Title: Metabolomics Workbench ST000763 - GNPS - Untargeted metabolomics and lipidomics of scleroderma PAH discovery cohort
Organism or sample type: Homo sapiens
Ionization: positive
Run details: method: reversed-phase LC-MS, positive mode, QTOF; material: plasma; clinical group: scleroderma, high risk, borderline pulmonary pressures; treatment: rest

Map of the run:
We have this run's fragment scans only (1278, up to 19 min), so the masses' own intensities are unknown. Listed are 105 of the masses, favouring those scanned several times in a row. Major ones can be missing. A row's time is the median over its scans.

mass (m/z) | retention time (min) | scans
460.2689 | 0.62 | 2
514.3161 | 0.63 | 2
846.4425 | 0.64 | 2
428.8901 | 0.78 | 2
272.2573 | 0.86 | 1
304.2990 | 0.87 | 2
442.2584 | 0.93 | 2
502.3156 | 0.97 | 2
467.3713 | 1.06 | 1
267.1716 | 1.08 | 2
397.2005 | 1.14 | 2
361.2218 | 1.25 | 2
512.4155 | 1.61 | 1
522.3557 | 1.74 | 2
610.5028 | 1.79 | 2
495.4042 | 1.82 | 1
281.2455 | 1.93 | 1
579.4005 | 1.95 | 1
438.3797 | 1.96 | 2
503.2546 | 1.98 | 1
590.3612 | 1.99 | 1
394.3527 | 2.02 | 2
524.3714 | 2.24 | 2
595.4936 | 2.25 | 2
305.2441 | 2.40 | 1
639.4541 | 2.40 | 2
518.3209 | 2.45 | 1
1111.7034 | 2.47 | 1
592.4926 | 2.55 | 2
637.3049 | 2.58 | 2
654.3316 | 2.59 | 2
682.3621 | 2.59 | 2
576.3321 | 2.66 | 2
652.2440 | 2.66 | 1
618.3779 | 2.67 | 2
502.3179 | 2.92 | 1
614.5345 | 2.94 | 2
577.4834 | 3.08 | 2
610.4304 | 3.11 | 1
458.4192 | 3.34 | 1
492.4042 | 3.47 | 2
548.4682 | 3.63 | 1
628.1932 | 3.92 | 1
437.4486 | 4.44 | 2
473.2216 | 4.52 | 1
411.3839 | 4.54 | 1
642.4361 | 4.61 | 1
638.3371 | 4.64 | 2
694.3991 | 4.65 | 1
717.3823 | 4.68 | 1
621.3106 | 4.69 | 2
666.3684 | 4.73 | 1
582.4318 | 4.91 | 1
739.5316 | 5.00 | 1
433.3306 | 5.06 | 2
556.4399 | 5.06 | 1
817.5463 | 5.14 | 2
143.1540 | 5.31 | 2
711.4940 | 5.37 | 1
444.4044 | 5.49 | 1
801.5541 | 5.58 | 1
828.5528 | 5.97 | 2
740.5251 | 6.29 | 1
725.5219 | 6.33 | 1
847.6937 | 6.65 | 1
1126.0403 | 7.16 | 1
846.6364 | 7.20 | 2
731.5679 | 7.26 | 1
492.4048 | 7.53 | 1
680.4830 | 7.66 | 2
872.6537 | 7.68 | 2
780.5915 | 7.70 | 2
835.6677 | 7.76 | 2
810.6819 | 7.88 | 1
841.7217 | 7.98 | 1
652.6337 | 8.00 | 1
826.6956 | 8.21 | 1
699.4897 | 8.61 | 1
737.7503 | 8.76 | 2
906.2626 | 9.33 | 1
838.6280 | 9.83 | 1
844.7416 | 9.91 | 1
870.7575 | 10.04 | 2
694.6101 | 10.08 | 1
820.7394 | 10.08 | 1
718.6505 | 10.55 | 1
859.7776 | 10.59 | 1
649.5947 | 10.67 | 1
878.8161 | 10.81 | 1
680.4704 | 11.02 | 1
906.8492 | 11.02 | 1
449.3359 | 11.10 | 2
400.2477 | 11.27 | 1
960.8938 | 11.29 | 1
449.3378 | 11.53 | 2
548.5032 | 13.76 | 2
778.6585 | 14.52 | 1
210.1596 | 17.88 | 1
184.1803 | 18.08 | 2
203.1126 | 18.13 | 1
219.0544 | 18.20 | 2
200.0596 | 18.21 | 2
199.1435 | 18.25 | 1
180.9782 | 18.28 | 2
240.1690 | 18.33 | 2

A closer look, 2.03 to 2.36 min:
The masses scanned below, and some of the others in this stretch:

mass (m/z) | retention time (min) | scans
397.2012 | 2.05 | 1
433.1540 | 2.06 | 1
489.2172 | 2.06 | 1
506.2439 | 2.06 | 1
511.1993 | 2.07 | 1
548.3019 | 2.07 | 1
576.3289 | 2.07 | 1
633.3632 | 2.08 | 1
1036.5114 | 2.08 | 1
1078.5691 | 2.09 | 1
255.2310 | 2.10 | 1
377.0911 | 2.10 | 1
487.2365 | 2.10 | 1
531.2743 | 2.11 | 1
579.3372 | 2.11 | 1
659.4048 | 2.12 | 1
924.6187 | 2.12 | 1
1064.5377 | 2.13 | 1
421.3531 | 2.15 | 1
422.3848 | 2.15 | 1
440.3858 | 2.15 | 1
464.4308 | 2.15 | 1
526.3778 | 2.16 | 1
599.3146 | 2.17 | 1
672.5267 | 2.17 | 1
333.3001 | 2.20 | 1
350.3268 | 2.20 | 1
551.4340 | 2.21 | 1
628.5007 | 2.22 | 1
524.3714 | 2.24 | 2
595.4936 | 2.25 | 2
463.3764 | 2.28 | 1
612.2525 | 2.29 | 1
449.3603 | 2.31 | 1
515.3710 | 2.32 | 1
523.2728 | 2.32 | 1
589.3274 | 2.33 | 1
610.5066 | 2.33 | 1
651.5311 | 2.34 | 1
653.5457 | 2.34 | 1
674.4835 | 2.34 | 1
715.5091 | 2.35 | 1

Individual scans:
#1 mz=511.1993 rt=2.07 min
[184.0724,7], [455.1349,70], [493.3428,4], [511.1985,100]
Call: Ion C23H38NaO7P2+, likely [M+Na]+ of C23H38O7P2; structure open. Another ion of the same compound would help confirm this. (p = 0.76).
Peak assignments: 455.1349 C19H30NaO7P2+; 511.1985 C23H38NaO7P2+ (precursor)

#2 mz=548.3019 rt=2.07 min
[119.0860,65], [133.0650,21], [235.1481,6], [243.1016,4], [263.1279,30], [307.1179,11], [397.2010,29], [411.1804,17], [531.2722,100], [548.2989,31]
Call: Ion C33H42NO6+, likely [M+NH4]+ of C33H38O6; structure open. (p = 0.90).
Peak assignments: 119.0860 C9H11+; 133.0650 C9H9O+; 235.1481 C18H19+; 243.1016 C15H15O3+; 263.1279 C15H19O4+; 307.1179 C16H19O6+; 397.2010 C24H29O5+; 411.1804 C24H27O6+; 531.2722 C33H39O6+; 548.2989 C33H42NO6+ (precursor)

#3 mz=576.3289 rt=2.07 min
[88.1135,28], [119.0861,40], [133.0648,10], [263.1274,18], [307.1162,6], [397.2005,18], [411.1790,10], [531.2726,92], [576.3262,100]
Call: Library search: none. No confident formula. Mass differences fit C2H7N to 531.2726. Low-mass fragments fit 119.0861 C9H11+.

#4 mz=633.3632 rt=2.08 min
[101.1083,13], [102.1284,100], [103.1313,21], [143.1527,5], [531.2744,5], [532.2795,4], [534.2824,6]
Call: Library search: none. No confident formula. Low-mass fragments fit 102.1284 C6H16N+, 101.1083 C5H13N2+.

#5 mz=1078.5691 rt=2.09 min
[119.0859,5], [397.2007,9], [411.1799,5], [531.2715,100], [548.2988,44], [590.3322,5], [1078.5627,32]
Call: Comes out with scan 2, and together they fit one molecule, C33H38O6, as [M+NH4]+ there and [2M+NH4]+ here. So this ion is probably C66H80NO12+.

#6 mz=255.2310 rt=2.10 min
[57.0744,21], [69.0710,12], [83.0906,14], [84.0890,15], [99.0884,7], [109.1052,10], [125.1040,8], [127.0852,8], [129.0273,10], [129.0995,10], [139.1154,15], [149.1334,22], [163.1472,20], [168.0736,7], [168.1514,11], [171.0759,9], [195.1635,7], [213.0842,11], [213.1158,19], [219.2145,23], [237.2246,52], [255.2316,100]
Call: Best ion formula, uncertain: C16H31O2+.

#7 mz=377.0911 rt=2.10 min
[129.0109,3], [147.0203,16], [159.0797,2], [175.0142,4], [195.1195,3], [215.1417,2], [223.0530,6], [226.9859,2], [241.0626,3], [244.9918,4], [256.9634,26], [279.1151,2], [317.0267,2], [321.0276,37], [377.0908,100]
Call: Reads as iron adduct ion (FeC17H23NO5+). (p = 0.82)

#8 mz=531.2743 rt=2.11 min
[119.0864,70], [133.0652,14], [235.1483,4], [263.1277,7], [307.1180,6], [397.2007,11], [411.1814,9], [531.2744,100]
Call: Comes out with scan 2, and the two masses fit one molecule, C33H38O6, as [M+NH4]+ there and [M+H]+ here. That would make the ion C33H39O6+.
Peak assignments: 119.0864 C9H11+; 133.0652 C9H9O+; 235.1483 C18H19+; 263.1277 C15H19O4+; 307.1180 C16H19O6+; 397.2007 C24H29O5+; 411.1814 C24H27O6+; 531.2744 C33H39O6+ (precursor)

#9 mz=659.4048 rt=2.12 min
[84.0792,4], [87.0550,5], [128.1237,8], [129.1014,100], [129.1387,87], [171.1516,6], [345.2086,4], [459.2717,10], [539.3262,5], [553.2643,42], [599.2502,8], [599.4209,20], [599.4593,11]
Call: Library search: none. No confident formula. Low-mass fragments fit 129.1387 C7H17N2+, 87.0550 C3H7N2O+.

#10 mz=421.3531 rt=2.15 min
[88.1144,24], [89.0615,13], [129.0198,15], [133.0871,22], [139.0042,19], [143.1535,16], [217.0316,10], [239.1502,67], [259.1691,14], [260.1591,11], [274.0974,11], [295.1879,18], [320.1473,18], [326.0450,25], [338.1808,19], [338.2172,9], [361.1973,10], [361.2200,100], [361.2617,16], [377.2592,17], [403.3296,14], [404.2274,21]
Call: Best ion formula, uncertain: C23H49O6+. This scan alone may not settle the call.

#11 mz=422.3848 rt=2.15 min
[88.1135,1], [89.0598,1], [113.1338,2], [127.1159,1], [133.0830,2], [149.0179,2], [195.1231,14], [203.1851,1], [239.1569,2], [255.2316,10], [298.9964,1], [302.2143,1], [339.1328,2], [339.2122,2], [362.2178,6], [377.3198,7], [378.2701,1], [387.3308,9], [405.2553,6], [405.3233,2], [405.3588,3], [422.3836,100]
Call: Ion C23H52NO5+, likely [M+NH4]+ of C23H48O5; structure open.

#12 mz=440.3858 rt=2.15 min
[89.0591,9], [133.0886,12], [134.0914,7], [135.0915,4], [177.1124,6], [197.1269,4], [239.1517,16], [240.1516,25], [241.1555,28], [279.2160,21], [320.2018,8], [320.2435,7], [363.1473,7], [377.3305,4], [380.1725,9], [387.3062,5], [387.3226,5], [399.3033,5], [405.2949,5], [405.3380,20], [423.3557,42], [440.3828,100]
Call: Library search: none. No confident formula. Low-mass fragments fit 135.0915 C8H11N2+, 89.0591 C4H9O2+. Commonly read as 89.0591 (polyethylene glycol unit), though other structures fit.

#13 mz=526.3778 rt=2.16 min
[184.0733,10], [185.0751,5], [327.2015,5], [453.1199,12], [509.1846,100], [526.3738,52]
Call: Best ion formula, uncertain: C26H55NO7P+. The selected precursor is its M+2 isotope peak.

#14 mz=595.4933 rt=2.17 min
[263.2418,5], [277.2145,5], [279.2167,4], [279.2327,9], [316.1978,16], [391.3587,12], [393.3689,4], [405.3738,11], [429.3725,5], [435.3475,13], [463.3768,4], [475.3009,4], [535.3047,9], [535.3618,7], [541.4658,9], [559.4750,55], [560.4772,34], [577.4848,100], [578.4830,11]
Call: Ion C36H67O6+, likely [M+H]+ of C36H66O6; structure open. (p = 0.85).
Peak assignments: 279.2167 C14H31O5+; 279.2327 C18H31O2+; 391.3587 C26H47O2+; 405.3738 C27H49O2+; 435.3475 C27H47O4+; 463.3768 C29H51O4+; 559.4750 C36H63O4+; 560.4772 C36H64O4+•; 577.4848 C36H65O5+

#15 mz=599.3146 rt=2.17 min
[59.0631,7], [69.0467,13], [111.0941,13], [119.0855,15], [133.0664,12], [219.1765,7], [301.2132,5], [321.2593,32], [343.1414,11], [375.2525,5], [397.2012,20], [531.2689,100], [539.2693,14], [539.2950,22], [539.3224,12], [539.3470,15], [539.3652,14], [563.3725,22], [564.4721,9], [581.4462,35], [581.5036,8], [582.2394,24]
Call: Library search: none. No confident formula. Mass differences fit C2H4O2 to 539.2950. Low-mass fragments fit 119.0855 C9H11+.

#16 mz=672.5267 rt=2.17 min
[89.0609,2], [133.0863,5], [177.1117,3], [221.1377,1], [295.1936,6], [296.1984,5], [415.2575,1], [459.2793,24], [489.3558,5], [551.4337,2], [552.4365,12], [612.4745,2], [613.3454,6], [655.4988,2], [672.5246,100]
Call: Best ion formula, uncertain: C34H74NO11+. (p = 0.86). Likely class: Organooxygen compounds.
Peak assignments: 133.0863 C6H13O3+; 177.1117 C8H17O4+; 221.1377 C10H21O5+; 295.1936 C20H25NO+•; 296.1984 C17H28O4+•; 459.2793 C20H43O11+; 552.4365 C33H60O6+•; 655.4988 C34H71O11+; 672.5246 C34H74NO11+ (precursor)

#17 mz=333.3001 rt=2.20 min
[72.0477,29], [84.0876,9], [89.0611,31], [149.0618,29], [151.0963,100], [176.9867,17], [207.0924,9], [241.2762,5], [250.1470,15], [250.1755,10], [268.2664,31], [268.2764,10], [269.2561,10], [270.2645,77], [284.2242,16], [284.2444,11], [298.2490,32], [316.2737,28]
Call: The ion is C19H41O4+. This scan alone may not settle the call.

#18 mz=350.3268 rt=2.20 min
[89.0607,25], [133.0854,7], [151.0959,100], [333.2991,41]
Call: Tentatively 2-[2-(2-tridecoxyethoxy)ethoxy]ethanol, CCCCCCCCCCCCCOCCOCCOCCO or a related isomer (C19H40O4, [M+NH4]+). (p = 0.51). Likely class: Organooxygen compounds.
Peak assignments: 151.0959 C6H15O4+; 333.2991 C19H41O4+

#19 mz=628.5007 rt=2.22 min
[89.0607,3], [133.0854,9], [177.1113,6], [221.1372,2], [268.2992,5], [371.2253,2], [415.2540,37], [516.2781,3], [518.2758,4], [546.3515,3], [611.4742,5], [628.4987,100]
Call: Ion C32H70NO10+, likely [M+NH4]+ of C32H66O10; structure open. (p = 0.82).
Peak assignments: 89.0607 C4H9O2+; 133.0854 C6H13O3+; 177.1113 C8H17O4+; 221.1372 C10H21O5+; 268.2992 C18H38N+; 415.2540 C18H39O10+; 611.4742 C32H67O10+; 628.4987 C32H70NO10+ (precursor)
Structure candidates for C32H66O10 [M+NH4]+, most likely first: 0.44 CCCCCCCCCCCCCCOCCOCCOCCOCCOCCOCCOCCOCCOCCO; 0.03 CCCCCCCCCCCCC(C)OCCOCCOCCOCCOCCOCCOCCOCCOCCO (in silico); 0.53 something else

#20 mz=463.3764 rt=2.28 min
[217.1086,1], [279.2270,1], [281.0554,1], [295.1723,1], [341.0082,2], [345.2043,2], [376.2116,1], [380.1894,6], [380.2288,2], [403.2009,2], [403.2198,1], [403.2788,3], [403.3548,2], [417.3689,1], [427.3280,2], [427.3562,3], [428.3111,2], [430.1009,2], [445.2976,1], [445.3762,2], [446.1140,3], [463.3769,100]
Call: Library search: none. No confident formula. Mass differences fit 2 H2O to 427.3562, C2H4O2 to 403.3548.

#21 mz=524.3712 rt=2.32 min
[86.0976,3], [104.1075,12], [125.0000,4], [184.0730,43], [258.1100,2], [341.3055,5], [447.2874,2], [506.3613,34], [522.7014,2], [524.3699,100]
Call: Lipid: LPC 18:0 (C26H54NO7P, [M+H]+).
Peak assignments: 104.1075 C5H14NO+; 125.0000 C2H6O4P+; 184.0730 C5H15NO4P+; 258.1100 C8H21NO6P+; 341.3055 C21H41O3+; 447.2874 C23H44O6P+; 506.3613 C26H53NO6P+; 524.3699 C26H55NO7P+ (precursor)

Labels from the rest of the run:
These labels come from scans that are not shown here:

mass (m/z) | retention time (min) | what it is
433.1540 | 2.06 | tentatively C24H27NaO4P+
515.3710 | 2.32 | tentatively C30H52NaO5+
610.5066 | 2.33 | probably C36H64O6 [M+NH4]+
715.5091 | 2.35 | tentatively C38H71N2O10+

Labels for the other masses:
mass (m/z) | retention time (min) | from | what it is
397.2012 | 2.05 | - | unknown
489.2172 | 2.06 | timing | probably [M+H]+ of the molecule that gives 511.1993 (C23H38O7P2)
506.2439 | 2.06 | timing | probably [M+NH4]+ of the molecule that gives 511.1993 (C23H38O7P2)
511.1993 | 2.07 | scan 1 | probably C23H38O7P2 [M+Na]+
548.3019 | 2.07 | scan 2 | probably C33H38O6 [M+NH4]+
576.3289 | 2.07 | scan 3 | unknown
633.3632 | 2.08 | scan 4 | unknown
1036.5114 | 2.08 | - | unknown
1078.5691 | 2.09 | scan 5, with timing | probably [2M+NH4]+ of the molecule that gives 548.3019 (C33H38O6)
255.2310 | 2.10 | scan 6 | tentatively C16H31O2+
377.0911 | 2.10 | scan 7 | probably an iron adduct ion
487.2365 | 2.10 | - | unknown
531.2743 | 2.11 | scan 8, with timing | probably [M+H]+ of the molecule that gives 548.3019 (C33H38O6)
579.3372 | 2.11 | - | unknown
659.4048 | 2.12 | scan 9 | unknown
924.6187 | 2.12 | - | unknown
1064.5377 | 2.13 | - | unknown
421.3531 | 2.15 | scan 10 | tentatively C23H49O6+
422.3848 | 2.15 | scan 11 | probably C23H48O5 [M+NH4]+
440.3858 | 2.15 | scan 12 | unknown
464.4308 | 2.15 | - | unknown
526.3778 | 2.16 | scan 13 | perhaps an isotope peak of C26H55NO7P+
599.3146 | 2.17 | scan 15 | unknown
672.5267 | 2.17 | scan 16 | tentatively C34H74NO11+, in a PEG-type series, so probably a contaminant
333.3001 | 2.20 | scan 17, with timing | probably [M+H]+ of the molecule that gives 350.3268 (tentatively 2-[2-(2-tridecoxyethoxy)ethoxy]ethanol or an isomer), usually a lab contaminant
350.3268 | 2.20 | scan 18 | tentatively 2-[2-(2-tridecoxyethoxy)ethoxy]ethanol or an isomer, C19H40O4 [M+NH4]+, usually a lab contaminant
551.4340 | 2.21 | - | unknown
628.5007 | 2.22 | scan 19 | probably C32H66O10 [M+NH4]+, in a PEG-type series, so probably a contaminant
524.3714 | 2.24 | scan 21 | LPC 18:0, C26H54NO7P [M+H]+
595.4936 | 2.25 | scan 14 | probably C36H66O6 [M+H]+
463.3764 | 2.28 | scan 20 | unknown
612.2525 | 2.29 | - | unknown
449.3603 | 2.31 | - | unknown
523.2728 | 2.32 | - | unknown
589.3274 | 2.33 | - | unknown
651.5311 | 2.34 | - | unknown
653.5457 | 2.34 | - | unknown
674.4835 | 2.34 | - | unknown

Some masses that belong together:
- At 2.07 min, 3 masses probably come from one molecule, C23H38O7P2: 511.1993 [M+Na]+, 489.2172 [M+H]+ and 506.2439 [M+NH4]+.
- At 2.07 min, 3 masses probably come from one molecule, C33H38O6: 548.3019 [M+NH4]+, 531.2743 [M+H]+ and 1078.5691 [2M+NH4]+.
- At 2.20 min, 2 masses probably come from one molecule, tentatively 2-[2-(2-tridecoxyethoxy)ethoxy]ethanol or an isomer (C19H40O4), usually a lab contaminant: 350.3268 [M+NH4]+ and 333.3001 [M+H]+.